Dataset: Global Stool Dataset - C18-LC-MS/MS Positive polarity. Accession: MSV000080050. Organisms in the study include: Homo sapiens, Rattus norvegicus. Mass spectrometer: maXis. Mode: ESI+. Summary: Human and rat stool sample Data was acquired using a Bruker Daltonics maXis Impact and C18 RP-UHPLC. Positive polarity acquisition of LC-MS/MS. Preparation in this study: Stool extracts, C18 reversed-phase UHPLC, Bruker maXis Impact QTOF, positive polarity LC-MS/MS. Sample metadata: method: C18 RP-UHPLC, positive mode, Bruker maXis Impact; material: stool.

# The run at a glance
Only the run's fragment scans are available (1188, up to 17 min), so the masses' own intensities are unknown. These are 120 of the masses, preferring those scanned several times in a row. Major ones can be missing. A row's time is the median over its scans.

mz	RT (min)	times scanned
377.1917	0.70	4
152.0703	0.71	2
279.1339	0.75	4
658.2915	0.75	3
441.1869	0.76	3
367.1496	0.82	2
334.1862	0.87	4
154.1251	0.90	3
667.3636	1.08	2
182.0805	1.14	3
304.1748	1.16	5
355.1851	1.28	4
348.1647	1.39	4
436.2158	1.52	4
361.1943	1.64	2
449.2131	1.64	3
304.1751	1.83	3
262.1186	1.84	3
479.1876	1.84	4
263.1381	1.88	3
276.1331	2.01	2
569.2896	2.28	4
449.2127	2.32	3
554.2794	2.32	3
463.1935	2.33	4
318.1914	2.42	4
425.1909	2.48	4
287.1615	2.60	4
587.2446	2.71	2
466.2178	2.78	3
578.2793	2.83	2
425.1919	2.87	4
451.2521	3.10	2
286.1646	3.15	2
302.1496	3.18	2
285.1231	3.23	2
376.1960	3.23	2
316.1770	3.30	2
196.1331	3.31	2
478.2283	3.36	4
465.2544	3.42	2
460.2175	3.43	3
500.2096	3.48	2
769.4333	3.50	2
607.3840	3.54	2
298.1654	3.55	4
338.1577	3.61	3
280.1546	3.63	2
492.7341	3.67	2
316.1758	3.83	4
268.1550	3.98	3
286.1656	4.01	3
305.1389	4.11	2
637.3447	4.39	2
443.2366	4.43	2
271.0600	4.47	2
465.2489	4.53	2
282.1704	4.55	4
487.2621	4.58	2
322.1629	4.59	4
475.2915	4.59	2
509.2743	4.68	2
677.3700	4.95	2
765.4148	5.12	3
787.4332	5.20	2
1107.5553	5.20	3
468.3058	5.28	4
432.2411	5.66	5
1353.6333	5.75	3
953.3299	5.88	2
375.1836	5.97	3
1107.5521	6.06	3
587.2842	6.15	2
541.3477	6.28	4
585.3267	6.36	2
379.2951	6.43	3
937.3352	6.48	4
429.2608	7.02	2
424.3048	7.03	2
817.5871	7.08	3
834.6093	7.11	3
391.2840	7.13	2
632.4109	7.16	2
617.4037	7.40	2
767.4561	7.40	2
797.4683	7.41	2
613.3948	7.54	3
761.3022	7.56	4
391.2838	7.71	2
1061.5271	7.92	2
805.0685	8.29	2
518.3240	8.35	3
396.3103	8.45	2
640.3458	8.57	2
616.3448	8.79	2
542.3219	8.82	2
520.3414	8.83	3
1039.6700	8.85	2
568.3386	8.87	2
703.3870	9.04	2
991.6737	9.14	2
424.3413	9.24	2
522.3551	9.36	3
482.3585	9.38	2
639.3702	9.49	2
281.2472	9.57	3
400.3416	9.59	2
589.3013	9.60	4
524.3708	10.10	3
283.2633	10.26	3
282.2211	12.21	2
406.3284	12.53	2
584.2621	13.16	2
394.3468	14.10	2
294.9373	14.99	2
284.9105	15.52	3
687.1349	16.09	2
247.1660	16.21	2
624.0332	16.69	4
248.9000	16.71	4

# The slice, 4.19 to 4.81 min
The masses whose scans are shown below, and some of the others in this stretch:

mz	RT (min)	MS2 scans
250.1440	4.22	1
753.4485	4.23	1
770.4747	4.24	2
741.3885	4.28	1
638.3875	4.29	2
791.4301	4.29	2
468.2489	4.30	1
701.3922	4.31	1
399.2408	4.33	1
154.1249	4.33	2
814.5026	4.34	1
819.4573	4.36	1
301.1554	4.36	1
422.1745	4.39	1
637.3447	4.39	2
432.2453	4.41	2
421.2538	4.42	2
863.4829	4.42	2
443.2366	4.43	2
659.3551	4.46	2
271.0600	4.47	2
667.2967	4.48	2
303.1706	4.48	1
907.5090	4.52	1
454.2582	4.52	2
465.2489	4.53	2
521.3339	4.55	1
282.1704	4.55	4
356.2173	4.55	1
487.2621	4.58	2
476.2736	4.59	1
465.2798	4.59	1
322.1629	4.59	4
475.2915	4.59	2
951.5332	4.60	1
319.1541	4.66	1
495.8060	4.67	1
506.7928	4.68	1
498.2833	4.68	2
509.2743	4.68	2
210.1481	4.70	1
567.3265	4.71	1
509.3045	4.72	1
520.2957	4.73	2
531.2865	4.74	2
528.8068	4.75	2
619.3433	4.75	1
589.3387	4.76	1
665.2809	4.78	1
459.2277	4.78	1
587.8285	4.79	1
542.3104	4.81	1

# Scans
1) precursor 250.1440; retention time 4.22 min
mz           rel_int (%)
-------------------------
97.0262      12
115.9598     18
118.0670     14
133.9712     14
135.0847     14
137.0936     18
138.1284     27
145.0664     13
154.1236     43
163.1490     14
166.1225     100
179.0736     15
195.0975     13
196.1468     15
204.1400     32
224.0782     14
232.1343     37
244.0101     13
Best ion formula, uncertain: C14H20NO3+.

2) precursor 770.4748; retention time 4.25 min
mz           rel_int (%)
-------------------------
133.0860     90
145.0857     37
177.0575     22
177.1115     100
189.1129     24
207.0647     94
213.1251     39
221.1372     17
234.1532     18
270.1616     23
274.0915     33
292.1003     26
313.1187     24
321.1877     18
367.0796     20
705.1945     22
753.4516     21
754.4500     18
Low-mass fragments fit 145.0857 C7H13O3+, 133.0860 C6H13O3+. No confident formula. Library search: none.

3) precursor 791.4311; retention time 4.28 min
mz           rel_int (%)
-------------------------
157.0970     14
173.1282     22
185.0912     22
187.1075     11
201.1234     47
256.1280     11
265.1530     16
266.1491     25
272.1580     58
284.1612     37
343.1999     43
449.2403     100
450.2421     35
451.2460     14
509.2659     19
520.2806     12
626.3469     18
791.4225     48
Tentatively CC(NC(=O)C(NC(=O)C(N)C(C)O)C(C)C)C(=O)NC(C)C(=O)N1CCCC1C(=O)NC(CO)C(=O)NC(C(=O)NC(Cc1ccccc1)C(=O)O)C(C)C or a related isomer (C37H58N8O11, [M+H]+). Likely class: Polypeptides.
Annotated peaks: 157.0970 C7H13N2O2+; 173.1282 C8H17N2O2+; 185.0912 C8H13N2O3+; 187.1075 C8H15N2O3+; 201.1234 C9H17N2O3+; 256.1280 C11H18N3O4+; 265.1530 C14H21N2O3+; 266.1491 C13H20N3O3+; 272.1580 C10H20N6O3+•; 626.3469 C28H48N7O9+; 791.4225 precursor
Chance of each structure for C37H58N8O11 [M+H]+: CC(NC(=O)C(NC(=O)C(N)C(C)O)C(C)C)C(=O)NC(C)C(=O)N1CCCC1C(=O)NC(CO)C(=O)NC(C(=O)NC(Cc1ccccc1)C(=O)O)C(C)C: 0.39; none of these: 0.61

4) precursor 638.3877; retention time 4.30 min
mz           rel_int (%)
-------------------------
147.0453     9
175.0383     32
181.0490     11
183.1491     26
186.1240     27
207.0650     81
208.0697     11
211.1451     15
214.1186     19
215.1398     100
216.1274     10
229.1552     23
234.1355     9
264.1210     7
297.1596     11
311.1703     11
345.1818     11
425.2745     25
Best ion formula, uncertain: C30H52N7O8+.
Annotated peaks: 175.0383 C10H7O3+; 181.0490 C9H9O4+; 183.1491 C10H19N2O+; 186.1240 C8H16N3O2+; 214.1186 C9H16N3O3+; 229.1552 C11H21N2O3+; 297.1596 C18H21N2O2+; 425.2745 C21H37N4O5+

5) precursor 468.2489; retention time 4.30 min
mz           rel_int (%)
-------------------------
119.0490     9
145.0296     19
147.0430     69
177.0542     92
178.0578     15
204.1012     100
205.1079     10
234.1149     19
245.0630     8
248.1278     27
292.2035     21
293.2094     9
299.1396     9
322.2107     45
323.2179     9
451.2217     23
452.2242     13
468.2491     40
The ion is C26H34N3O5+.
Annotated peaks: 119.0490 C8H7O+; 147.0430 C9H7O2+; 177.0542 C10H9O3+; 204.1012 C12H14NO2+; 234.1149 C16H14N2+•; 248.1278 C14H18NO3+; 292.2035 C18H28O3+•; 299.1396 C17H19N2O3+; 322.2107 C17H28N3O3+; 451.2217 C26H31N2O5+ (NH3 lost); 468.2491 precursor

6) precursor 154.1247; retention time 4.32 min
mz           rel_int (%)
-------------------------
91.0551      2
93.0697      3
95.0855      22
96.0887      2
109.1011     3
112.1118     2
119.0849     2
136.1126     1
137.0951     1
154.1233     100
No confident formula. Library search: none.

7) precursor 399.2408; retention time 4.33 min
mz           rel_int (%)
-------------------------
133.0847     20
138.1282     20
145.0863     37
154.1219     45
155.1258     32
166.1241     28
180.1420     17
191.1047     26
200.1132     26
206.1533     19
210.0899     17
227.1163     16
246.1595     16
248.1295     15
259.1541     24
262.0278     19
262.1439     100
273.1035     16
Low-mass fragments fit 145.0863 C7H13O3+, 138.1282 C9H16N+. No confident formula. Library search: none.

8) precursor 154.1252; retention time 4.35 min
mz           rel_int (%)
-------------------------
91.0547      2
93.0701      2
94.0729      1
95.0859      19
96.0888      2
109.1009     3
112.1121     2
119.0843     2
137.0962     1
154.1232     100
No confident formula. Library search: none.

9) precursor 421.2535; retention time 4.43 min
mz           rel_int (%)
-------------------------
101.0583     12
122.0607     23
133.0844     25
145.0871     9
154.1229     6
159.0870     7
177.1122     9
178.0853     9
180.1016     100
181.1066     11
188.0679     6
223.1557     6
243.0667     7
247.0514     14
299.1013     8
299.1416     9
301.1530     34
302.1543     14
Low-mass fragments fit 154.1229 C9H16NO+. No confident formula. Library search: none.

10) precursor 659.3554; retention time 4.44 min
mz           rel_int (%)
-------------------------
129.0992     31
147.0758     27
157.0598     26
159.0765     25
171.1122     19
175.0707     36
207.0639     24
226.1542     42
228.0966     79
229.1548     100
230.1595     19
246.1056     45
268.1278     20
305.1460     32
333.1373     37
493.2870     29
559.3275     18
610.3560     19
Low-mass fragments fit 157.0598 C6H9N2O3+, 147.0758 C5H11N2O3+. No confident formula. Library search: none.

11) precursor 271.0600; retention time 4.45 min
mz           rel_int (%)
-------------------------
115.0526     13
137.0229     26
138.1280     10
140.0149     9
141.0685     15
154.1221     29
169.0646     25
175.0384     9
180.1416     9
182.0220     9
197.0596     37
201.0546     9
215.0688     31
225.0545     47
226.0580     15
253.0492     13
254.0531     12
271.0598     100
The ion is C15H11O5+.

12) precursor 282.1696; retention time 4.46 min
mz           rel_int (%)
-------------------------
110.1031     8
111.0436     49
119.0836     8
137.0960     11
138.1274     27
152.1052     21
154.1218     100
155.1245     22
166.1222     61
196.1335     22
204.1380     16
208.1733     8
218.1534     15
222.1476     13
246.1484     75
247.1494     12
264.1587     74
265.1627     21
Likely formula C15H23NO4 ([M+H]+, ion C15H24NO4+).
Annotated peaks: 111.0436 C6H7O2+; 137.0960 C9H13O+; 138.1274 C9H16N+; 154.1218 C9H16NO+; 166.1222 C10H16NO+; 196.1335 C11H18NO2+ (C4H6O2 lost); 204.1380 C13H18NO+ (C2H6O3 lost); 218.1534 C14H20NO+ (CH2O2 + H2O lost); 222.1476 C13H20NO2+ (C2H4O2 lost); 246.1484 C15H20NO2+ (2 H2O lost); 264.1587 C15H22NO3+ (H2O lost)

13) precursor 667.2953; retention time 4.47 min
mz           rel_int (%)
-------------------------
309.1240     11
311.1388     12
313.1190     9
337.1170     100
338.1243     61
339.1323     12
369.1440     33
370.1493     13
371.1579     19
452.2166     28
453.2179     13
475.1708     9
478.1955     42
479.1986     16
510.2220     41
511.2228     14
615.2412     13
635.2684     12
Likely formula C34H42N4O10 ([M+H]+, ion C34H43N4O10+). Likely class: Tetrapyrroles and derivatives.
Annotated peaks: 309.1240 C18H17N2O3+; 311.1388 C18H19N2O3+; 313.1190 C17H17N2O4+; 337.1170 C19H17N2O4+; 338.1243 C16H20NO7+; 339.1323 C19H19N2O4+; 369.1440 C20H21N2O5+; 371.1579 C20H23N2O5+; 452.2166 C25H30N3O5+; 475.1708 C23H27N2O9+; 478.1955 C26H28N3O6+; 510.2220 C27H32N3O7+; 615.2412 C33H35N4O8+; 635.2684 C33H39N4O9+ (CH4O lost)
Chance of each structure for C34H42N4O10 [M+H]+: COC(=O)C1C(=O)c2c([nH]c(CC3NC(=O)C(C)=C3CCO)c2C)C1c1[nH]c(CC2NC(=O)C(C(O)CO)=C2C)c(C)c1CCC(=O)O (in silico): 0.16; none of these: 0.84

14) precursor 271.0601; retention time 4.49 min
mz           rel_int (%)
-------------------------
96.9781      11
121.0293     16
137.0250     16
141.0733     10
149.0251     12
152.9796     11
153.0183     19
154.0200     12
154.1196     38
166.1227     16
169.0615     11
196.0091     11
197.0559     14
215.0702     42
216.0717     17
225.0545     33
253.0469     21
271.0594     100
The ion is C15H11O5+.

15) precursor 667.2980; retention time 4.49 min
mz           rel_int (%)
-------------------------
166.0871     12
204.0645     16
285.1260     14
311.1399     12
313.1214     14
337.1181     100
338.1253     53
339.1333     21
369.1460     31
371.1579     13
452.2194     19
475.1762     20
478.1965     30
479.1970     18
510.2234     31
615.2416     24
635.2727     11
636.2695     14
Best ion formula, uncertain: C34H43N4O10+.
Annotated peaks: 204.0645 C11H10NO3+; 285.1260 C21H17O+; 311.1399 C18H19N2O3+; 313.1214 C22H17O2+; 337.1181 C19H17N2O4+; 338.1253 C19H18N2O4+•; 339.1333 C19H19N2O4+; 371.1579 C20H23N2O5+; 478.1965 C26H28N3O6+; 615.2416 C33H35N4O8+; 635.2727 C33H39N4O9+ (CH4O lost)

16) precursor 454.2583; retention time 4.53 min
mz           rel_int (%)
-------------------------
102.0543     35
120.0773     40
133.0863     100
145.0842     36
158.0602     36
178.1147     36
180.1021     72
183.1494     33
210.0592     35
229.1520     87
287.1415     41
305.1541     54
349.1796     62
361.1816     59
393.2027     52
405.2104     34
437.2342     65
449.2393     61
Best ion formula, uncertain: C24H37FNO6+.

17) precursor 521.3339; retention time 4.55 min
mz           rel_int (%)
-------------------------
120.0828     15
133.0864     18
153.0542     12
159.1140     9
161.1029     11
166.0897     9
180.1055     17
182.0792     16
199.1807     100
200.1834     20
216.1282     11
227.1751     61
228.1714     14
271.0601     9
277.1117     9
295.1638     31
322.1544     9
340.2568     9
Best ion formula, uncertain: C27H45N4O6+.
Annotated peaks: 153.0542 C8H9O3+; 161.1029 C5H13N4O2+; 182.0792 C7H10N4O2+•; 199.1807 C11H23N2O+; 227.1751 C12H23N2O2+; 295.1638 C15H23N2O4+; 340.2568 C18H34N3O3+

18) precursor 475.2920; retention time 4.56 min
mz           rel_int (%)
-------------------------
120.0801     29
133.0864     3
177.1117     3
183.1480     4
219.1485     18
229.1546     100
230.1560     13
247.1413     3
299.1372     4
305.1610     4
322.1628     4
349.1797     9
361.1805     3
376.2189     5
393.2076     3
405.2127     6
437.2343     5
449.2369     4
Likely formula C25H38N4O5 ([M+H]+, ion C25H39N4O5+).
Annotated peaks: 120.0801 C8H10N+; 183.1480 C10H19N2O+; 219.1485 C13H19N2O+; 229.1546 C11H21N2O3+; 349.1797 C23H25O3+; 405.2127 C20H29N4O5+ (C5H10 lost)
Chance of each structure for C25H38N4O5 [M+H]+: CCC(C)C(NC(=O)C1CCCN1C(=O)C(Cc1ccccc1)NC(=O)C(N)C(C)C)C(=O)O (in silico): 0.12; CC(C)CC(NC(=O)C1CCCN1C(=O)C(Cc1ccccc1)NC(=O)C(N)C(C)C)C(=O)O (in silico): 0.05; none of these: 0.83

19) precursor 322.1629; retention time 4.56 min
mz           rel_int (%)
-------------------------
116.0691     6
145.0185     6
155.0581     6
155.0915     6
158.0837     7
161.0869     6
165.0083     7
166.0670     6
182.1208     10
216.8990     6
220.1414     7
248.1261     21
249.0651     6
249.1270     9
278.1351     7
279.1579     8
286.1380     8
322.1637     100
Neutral losses: HNCO to 279.1579. Low-mass fragments fit 155.0915 C6H11N4O+. No confident formula. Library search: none.

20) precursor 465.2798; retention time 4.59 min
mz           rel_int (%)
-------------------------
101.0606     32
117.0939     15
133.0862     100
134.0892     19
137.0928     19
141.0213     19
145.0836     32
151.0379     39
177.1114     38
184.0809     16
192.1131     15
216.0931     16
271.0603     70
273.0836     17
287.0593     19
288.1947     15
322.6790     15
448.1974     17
Low-mass fragments fit 133.0862 C6H13O3+. No confident formula. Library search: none.

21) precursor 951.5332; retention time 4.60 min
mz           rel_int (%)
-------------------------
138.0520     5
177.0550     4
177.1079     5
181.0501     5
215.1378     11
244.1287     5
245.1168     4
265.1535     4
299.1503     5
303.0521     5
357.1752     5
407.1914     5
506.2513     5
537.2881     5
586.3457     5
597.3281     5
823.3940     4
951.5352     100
Best ion formula, uncertain: C41H84NaO22+. Another ion of the same compound would help confirm this.

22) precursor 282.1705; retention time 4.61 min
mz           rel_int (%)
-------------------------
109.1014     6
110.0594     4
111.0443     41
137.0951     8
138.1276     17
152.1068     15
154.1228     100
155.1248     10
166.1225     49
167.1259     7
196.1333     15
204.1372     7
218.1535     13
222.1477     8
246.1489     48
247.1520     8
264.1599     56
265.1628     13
Likely formula C15H23NO4 ([M+H]+, ion C15H24NO4+).
Annotated peaks: 109.1014 C8H13+; 111.0443 C6H7O2+; 137.0951 C9H13O+; 138.1276 C9H16N+; 152.1068 C9H14NO+; 154.1228 C9H16NO+; 166.1225 C10H16NO+; 196.1333 C11H18NO2+ (C4H6O2 lost); 204.1372 C13H18NO+ (C2H6O3 lost); 218.1535 C14H20NO+ (CH2O2 + H2O lost); 222.1477 C13H20NO2+ (C2H4O2 lost); 246.1489 C15H20NO2+ (2 H2O lost); 264.1599 C15H22NO3+ (H2O lost)

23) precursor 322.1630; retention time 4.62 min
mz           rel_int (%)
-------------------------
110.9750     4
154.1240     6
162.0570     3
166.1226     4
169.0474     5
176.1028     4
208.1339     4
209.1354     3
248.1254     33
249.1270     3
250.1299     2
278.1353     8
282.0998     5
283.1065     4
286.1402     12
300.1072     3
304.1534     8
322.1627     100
Low-mass fragments fit 166.1226 C10H16NO+. No confident formula. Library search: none.

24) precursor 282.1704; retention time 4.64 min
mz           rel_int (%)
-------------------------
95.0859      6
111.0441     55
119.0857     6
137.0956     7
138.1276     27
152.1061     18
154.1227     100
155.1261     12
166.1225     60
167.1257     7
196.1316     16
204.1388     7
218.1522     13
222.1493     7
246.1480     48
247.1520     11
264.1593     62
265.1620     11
Likely formula C15H23NO4 ([M+H]+, ion C15H24NO4+).
Annotated peaks: 95.0859 C7H11+; 111.0441 C6H7O2+; 119.0857 C9H11+; 137.0956 C9H13O+; 138.1276 C9H16N+; 152.1061 C9H14NO+; 154.1227 C9H16NO+; 166.1225 C10H16NO+; 196.1316 C11H18NO2+ (C4H6O2 lost); 204.1388 C13H18NO+ (C2H6O3 lost); 218.1522 C14H20NO+ (CH2O2 + H2O lost); 222.1493 C13H20NO2+ (C2H4O2 lost); 246.1480 C15H20NO2+ (2 H2O lost); 264.1593 C15H22NO3+ (H2O lost)

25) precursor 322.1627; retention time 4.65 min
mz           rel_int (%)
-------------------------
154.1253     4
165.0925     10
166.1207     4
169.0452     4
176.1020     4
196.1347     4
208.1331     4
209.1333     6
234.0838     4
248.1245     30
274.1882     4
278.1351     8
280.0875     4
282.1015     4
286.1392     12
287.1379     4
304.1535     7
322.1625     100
No confident formula. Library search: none.

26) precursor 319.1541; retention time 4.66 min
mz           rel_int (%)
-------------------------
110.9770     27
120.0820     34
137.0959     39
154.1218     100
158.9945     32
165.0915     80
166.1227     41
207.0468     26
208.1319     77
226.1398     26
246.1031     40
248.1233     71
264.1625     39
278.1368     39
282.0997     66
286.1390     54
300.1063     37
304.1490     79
Low-mass fragments fit 166.1227 C10H16NO+, 137.0959 C9H13O+. No confident formula. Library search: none.

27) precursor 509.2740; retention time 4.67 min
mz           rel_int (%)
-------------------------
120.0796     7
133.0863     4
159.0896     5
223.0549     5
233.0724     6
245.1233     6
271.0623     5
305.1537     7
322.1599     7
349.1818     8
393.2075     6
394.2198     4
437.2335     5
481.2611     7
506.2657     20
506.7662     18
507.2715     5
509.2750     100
Low-mass fragments fit 133.0863 C6H13O3+, 120.0796 C8H10N+. No confident formula. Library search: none.

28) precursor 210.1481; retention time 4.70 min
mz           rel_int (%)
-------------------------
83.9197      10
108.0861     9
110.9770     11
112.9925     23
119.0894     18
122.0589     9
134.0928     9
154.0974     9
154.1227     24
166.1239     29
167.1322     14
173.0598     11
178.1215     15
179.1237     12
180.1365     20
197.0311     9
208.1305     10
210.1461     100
Neutral losses: CH2O to 180.1365, CH4O to 178.1215. Low-mass fragments fit 154.1227 C9H16NO+. No confident formula. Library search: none.

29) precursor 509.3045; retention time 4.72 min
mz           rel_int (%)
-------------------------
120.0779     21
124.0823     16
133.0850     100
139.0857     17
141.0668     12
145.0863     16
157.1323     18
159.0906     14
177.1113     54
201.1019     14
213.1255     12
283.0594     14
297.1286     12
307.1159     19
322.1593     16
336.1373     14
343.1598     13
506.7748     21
Low-mass fragments fit 159.0906 C10H11N2+, 145.0863 C7H13O3+. No confident formula. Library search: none.

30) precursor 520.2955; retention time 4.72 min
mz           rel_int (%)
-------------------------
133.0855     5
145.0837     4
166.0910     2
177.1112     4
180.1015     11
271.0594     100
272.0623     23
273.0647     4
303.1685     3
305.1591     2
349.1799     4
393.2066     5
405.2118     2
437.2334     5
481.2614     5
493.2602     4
Best ion formula, uncertain: C21H46NO13+. The call may need more than this one scan.

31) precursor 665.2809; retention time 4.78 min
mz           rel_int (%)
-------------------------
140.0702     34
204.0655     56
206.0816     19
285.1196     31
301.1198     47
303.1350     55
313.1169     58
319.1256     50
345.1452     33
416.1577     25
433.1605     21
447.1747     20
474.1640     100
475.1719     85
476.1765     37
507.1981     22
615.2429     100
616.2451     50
Best ion formula, uncertain: C34H41N4O10+.
Annotated peaks: 140.0702 C7H10NO2+; 204.0655 C11H10NO3+; 206.0816 C11H12NO3+; 285.1196 C11H17N4O5+; 303.1350 C19H17N3O+•; 313.1169 C17H17N2O4+; 345.1452 C18H21N2O5+; 416.1577 C24H22N3O4+; 433.1605 C21H25N2O8+; 447.1747 C22H27N2O8+; 474.1640 C26H24N3O6+; 615.2429 C33H35N4O8+

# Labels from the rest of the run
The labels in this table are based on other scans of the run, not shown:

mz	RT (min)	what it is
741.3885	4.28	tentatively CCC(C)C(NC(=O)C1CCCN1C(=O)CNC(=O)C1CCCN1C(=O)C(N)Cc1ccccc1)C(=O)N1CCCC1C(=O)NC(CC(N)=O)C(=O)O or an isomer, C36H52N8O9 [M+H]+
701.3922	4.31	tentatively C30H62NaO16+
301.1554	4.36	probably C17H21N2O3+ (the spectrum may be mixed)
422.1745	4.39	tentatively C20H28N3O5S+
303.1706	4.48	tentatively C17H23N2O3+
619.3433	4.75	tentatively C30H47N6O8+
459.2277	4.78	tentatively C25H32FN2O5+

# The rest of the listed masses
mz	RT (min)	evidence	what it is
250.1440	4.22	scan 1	tentatively C14H20NO3+
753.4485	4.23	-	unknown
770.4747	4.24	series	probably an ethoxylated polymer, in a series 44.026 Da apart in neutral mass
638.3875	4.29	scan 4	tentatively C30H52N7O8+
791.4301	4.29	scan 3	tentatively CC(NC(=O)C(NC(=O)C(N)C(C)O)C(C)C)C(=O)NC(C)C(=O)N1CCCC1C(=O)NC(CO)C(=O)NC(C(=O)NC(Cc1ccccc1)C(=O)O)C(C)C or an isomer, C37H58N8O11 [M+H]+
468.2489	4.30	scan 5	C26H34N3O5+
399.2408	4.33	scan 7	unknown
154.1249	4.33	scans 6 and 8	unknown
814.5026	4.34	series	probably an ethoxylated polymer, in a series 44.026 Da apart in neutral mass
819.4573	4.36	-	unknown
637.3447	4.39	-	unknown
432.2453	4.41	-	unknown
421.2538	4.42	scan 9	unknown
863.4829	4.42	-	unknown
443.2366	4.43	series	probably an ethoxylated polymer, in a series 44.026 Da apart in neutral mass
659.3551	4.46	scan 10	unknown
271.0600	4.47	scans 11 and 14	probably C15H11O5+
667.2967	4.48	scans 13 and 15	probably C34H42N4O10 [M+H]+
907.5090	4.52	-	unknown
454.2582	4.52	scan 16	tentatively C24H37FNO6+
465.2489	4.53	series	probably an ethoxylated polymer, in a series 44.026 Da apart in neutral mass
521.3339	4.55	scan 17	tentatively C27H45N4O6+
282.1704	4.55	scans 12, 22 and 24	probably C15H23NO4 [M+H]+
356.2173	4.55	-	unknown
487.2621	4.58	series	probably an ethoxylated polymer, in a series 44.026 Da apart in neutral mass
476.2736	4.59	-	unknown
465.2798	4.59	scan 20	unknown
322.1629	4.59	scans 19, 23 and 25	unknown
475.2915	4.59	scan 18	probably C25H38N4O5 [M+H]+
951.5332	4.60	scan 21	tentatively C41H84NaO22+
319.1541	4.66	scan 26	unknown
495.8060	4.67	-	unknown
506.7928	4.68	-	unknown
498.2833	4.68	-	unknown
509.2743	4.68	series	probably an ethoxylated polymer, in a series 44.026 Da apart in neutral mass
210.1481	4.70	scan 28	unknown
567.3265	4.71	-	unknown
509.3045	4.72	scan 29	unknown
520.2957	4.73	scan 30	tentatively C21H46NO13+
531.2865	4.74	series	probably an ethoxylated polymer, in a series 44.026 Da apart in neutral mass
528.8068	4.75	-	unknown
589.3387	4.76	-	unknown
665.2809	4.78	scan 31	tentatively C34H41N4O10+
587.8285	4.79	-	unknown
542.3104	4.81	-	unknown